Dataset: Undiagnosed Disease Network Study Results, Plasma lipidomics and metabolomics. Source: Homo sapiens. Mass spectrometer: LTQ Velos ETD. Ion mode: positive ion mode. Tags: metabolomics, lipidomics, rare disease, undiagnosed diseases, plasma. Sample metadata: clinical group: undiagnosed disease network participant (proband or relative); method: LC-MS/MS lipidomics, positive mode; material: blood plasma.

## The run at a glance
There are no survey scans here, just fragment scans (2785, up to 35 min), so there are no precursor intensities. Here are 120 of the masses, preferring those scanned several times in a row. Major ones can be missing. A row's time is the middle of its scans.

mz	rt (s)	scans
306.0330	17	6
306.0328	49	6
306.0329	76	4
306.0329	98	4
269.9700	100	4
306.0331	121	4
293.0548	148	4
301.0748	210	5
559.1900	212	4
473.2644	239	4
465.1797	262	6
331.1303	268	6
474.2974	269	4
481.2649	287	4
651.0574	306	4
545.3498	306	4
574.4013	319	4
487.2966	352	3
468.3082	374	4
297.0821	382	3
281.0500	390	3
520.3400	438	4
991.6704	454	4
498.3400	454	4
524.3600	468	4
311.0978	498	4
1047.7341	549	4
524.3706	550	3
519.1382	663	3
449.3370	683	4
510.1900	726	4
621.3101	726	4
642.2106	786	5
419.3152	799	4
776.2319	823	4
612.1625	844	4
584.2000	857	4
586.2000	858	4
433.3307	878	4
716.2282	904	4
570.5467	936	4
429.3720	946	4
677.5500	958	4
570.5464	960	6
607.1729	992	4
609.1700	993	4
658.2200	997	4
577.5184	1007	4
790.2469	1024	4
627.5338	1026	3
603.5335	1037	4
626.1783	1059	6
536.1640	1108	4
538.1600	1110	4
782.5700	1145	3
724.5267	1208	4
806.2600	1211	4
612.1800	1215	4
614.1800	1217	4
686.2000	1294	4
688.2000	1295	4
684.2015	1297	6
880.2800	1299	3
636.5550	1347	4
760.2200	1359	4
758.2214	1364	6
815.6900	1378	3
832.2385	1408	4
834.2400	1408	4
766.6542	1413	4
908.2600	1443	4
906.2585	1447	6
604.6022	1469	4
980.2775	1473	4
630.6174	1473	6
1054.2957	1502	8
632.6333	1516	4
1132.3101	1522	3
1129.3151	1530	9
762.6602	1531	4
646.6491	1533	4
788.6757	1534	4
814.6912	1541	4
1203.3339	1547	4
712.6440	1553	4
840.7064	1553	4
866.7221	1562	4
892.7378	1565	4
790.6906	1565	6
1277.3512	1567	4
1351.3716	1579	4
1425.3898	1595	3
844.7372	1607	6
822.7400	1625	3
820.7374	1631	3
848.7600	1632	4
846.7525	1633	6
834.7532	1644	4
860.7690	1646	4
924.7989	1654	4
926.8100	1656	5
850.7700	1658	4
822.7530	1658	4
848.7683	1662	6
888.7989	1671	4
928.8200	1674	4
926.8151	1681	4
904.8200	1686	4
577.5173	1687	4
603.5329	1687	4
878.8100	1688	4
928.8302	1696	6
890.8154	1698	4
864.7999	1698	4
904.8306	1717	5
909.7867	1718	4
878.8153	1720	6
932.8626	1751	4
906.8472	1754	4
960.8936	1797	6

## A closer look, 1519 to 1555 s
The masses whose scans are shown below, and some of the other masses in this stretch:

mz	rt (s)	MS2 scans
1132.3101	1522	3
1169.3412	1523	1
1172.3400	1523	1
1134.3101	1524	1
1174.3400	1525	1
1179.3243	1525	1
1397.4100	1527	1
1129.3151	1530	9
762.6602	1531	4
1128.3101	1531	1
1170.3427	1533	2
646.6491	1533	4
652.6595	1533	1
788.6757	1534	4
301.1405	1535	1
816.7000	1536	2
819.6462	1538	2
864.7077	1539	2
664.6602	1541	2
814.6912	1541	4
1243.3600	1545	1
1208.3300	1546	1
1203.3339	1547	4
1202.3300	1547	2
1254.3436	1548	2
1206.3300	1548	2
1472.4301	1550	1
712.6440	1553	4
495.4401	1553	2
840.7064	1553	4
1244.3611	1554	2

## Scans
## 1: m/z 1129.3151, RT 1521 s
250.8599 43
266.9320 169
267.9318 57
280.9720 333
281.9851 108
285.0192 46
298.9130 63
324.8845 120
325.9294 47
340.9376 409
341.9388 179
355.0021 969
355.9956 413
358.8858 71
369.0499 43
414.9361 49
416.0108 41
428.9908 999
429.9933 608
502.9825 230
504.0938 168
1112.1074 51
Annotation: Reads as siloxane background ion. This scan alone may not settle the call.

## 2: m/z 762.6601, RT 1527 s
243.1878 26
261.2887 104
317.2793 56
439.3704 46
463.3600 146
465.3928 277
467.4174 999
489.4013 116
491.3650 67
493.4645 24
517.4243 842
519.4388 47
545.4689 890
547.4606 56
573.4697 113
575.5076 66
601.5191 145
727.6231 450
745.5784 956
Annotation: Composition C47H88NO6+; not identified further.

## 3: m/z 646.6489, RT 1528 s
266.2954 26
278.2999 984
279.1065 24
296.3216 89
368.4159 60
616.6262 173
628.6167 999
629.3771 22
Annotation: Composition C43H84NO2+; not identified further. This scan alone may not settle the call. Much of the strong signal is not assigned to this ion.

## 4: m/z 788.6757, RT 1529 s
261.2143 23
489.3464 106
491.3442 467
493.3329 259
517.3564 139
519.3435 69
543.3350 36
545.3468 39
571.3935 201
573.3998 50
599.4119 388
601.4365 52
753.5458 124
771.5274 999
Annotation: Composition C49H90NO6+; not identified further. This scan alone may not settle the call. Much of the strong signal is not assigned to this ion.

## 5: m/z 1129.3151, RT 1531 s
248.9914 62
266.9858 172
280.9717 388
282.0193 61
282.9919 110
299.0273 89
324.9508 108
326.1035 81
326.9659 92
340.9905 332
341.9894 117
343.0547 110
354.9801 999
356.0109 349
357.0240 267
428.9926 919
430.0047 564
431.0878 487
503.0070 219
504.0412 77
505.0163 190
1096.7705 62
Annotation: Reads as siloxane background ion. This scan alone may not settle the call.

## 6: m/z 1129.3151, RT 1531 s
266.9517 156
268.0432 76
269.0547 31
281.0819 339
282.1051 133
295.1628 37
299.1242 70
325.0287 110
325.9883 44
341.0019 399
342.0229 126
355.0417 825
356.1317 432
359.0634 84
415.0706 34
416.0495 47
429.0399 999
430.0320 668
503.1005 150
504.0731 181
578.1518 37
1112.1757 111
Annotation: Reads as siloxane background ion. This scan alone may not settle the call.

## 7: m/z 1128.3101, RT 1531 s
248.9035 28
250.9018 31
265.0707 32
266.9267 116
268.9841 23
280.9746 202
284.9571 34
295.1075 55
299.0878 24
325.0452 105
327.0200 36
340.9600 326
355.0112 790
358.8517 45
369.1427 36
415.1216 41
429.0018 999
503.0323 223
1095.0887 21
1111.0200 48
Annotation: Reads as siloxane background ion. This scan alone may not settle the call.

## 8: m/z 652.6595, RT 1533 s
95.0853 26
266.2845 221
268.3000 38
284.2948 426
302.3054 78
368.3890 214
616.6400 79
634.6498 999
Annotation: [M+H]+ of Cer 42:0;O2, C42H85NO3; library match, given at the level the spectrum supports. Sum composition; the individual chains are not resolved.
Peak assignments:
95.0853: C7H11+
266.2845: C18H36N+
268.3000: C18H38N+
284.2948: C18H38NO+
302.3054: C18H40NO2+
368.3890: C24H50NO+
616.6400: C42H82NO+ loss of 2 H2O
634.6498: C42H84NO2+ loss of H2O

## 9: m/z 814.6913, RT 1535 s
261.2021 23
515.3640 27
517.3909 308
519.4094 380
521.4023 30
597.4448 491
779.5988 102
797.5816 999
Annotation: Tentative composition C51H92NO6+. This scan alone may not settle the call. Much of the strong signal is not assigned to this ion.

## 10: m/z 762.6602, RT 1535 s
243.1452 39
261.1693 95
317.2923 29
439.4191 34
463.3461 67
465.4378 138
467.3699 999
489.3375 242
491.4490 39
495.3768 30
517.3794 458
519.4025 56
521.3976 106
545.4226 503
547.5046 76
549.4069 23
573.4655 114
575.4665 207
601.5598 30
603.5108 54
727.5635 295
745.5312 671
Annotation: Tentative composition C47H88NO6+. This scan alone may not settle the call. Much of the strong signal is not assigned to this ion.

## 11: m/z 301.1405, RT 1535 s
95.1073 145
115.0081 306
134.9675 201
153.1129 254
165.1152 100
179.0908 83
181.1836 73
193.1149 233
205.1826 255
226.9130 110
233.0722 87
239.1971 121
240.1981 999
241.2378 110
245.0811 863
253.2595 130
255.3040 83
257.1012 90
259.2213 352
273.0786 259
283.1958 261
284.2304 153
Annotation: Tentative composition C16H22NaO4+. This scan alone may not settle the call.

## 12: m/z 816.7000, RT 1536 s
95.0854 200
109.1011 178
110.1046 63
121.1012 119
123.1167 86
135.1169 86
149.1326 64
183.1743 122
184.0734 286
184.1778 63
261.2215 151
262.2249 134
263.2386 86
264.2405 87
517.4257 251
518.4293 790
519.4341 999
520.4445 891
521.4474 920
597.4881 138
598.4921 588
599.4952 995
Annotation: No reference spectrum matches. No confident formula. Fragments with one fitting formula: 149.1326 C11H17+, 135.1169 C10H15+, 123.1167 C9H15+, 121.1012 C9H13+, 109.1011 C8H13+, 95.0854 C7H11+.

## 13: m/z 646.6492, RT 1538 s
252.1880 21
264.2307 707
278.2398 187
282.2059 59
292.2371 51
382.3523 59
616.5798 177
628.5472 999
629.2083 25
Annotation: Tentative composition C43H84NO2+. This scan alone may not settle the call. Much of the strong signal is not assigned to this ion.

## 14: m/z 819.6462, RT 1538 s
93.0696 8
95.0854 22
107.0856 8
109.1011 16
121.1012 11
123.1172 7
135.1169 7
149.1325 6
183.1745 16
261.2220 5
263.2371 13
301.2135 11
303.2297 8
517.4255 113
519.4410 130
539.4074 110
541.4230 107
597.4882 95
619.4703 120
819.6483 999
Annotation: C51H88NaO6+; most likely C51H88O6 as [M+Na]+. No structure assigned.
Peak assignments:
93.0696: C7H9+
95.0854: C7H11+
107.0856: C8H11+
109.1011: C8H13+
121.1012: C9H13+
123.1172: C9H15+
135.1169: C10H15+
149.1325: C11H17+
183.1745: C12H23O+
261.2220: C18H29O+
263.2371: C18H31O+
301.2135: C18H30NaO2+
303.2297: C18H32NaO2+
517.4255: C33H57O4+
519.4410: C33H59O4+
619.4703: C39H64NaO4+
819.6483: C51H88NaO6+ (precursor)

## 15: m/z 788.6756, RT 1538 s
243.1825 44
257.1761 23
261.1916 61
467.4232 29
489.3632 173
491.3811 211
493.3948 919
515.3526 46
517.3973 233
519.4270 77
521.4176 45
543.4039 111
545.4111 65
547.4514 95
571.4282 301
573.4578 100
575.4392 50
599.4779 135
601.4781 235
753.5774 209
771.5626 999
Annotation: Tentative composition C49H90NO6+. Much of the strong signal is not assigned to this ion.

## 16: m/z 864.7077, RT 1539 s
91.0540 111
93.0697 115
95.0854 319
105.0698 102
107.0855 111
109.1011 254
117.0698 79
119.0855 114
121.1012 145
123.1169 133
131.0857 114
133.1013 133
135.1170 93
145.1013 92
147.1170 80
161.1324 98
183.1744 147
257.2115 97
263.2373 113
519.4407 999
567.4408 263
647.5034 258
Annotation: Level 3: TG 52:8 | C55H90O6 | [M+NH4]+.
Peak assignments:
91.0540: C7H7+
93.0697: C7H9+
95.0854: C7H11+
105.0698: C8H9+
107.0855: C8H11+
109.1011: C8H13+
117.0698: C9H9+
119.0855: C9H11+
121.1012: C9H13+
123.1169: C9H15+
131.0857: C10H11+
133.1013: C10H13+
135.1170: C10H15+
145.1013: C11H13+
147.1170: C11H15+
161.1324: C12H17+
183.1744: C12H23O+
257.2115: C15H29O3+
263.2373: C18H31O+
519.4407: C33H59O4+
567.4408: C37H59O4+
647.5034: C43H67O4+

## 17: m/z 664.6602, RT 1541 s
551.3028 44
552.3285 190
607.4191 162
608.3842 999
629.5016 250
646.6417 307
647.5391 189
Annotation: Tentative composition C43H86NO3+. This scan alone may not settle the call. Much of the strong signal is not assigned to this ion.

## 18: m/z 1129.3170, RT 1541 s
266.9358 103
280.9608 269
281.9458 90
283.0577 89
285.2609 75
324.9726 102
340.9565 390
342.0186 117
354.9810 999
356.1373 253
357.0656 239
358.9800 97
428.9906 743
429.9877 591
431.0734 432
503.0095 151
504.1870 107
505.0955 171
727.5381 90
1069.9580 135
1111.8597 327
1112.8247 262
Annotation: Reads as siloxane background ion. This scan alone may not settle the call.

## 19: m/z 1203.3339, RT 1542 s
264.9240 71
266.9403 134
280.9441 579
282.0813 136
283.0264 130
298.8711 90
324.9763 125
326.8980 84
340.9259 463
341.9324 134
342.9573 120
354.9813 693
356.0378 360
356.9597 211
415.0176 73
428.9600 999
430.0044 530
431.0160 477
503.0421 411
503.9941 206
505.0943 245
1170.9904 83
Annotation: Reads as siloxane background ion. This scan alone may not settle the call.

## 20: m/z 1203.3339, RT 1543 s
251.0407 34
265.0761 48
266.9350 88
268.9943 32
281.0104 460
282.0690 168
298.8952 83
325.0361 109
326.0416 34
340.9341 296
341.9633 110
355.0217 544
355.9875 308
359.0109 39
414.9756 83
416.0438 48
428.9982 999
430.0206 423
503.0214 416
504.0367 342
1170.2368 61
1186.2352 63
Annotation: Reads as siloxane background ion. This scan alone may not settle the call.

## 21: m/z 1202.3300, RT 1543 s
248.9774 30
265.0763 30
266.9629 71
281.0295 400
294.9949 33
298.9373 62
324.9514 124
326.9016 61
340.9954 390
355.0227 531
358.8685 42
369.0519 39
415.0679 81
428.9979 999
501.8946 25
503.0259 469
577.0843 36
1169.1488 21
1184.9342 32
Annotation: Reads as siloxane background ion. This scan alone may not settle the call.

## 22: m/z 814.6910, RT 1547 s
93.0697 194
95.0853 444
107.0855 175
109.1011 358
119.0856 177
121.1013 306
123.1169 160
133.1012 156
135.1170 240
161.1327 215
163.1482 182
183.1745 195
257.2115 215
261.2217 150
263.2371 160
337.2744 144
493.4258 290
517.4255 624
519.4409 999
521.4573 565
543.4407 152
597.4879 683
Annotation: Appears at about the same time as scan 14, and together they fit one molecule, C51H88O6, as [M+Na]+ there and [M+NH4]+ here. Level 3: TG 48:5 | C51H88O6 | [M+NH4]+.
Peak assignments:
93.0697: C7H9+
95.0853: C7H11+
107.0855: C8H11+
109.1011: C8H13+
119.0856: C9H11+
121.1013: C9H13+
123.1169: C9H15+
133.1012: C10H13+
135.1170: C10H15+
161.1327: C12H17+
163.1482: C12H19+
183.1745: C12H23O+
257.2115: C15H29O3+
261.2217: C18H29O+
263.2371: C18H31O+
337.2744: C21H37O3+
493.4258: C31H57O4+
517.4255: C33H57O4+
519.4409: C33H59O4+
521.4573: C33H61O4+
543.4407: C35H59O4+
597.4879: C39H65O4+

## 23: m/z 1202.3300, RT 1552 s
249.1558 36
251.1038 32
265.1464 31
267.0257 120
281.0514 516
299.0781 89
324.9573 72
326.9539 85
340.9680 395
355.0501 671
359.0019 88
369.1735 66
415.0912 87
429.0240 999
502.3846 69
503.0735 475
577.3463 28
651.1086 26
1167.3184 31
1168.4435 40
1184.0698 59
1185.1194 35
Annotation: Reads as siloxane background ion. This scan alone may not settle the call.

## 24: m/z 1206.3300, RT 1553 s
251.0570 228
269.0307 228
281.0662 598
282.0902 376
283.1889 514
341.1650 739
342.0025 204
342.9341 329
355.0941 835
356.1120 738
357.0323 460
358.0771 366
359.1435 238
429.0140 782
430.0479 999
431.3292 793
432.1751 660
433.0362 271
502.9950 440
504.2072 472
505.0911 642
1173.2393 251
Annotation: Reads as siloxane background ion. This scan alone may not settle the call.

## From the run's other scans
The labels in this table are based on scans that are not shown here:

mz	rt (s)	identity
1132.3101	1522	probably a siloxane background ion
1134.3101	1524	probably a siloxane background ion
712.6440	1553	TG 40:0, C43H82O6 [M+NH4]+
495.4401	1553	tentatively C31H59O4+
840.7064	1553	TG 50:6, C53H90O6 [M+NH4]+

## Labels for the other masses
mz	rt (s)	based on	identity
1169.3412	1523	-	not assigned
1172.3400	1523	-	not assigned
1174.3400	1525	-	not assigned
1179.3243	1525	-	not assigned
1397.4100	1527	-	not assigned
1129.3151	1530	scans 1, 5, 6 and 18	probably a siloxane background ion
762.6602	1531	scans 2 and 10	probably C47H88NO6+
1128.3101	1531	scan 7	probably a siloxane background ion
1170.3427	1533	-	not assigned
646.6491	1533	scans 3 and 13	probably C43H84NO2+ (the spectrum may be mixed)
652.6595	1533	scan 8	putatively Cer 42:0;O2, C42H85NO3 [M+H]+
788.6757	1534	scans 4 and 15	probably C49H90NO6+ (the spectrum may be mixed)
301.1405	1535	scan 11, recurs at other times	tentatively C16H22NaO4+ (perhaps background, or a peak's tail)
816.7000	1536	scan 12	not assigned
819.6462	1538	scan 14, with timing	probably [M+Na]+ of the molecule that gives 814.6912 (TG 48:5)
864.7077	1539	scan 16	TG 52:8, C55H90O6 [M+NH4]+
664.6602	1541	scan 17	tentatively C43H86NO3+ (the spectrum may be mixed)
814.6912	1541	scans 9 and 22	TG 48:5, C51H88O6 [M+NH4]+
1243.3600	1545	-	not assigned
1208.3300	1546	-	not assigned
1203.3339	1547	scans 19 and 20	probably a siloxane background ion
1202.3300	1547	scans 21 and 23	probably a siloxane background ion
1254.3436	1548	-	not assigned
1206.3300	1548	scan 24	probably a siloxane background ion
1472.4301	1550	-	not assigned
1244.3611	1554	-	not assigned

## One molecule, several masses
- At 1541 s, 2 masses probably come from one molecule, TG 48:5 (C51H88O6): 814.6912 [M+NH4]+ and 819.6462 [M+Na]+.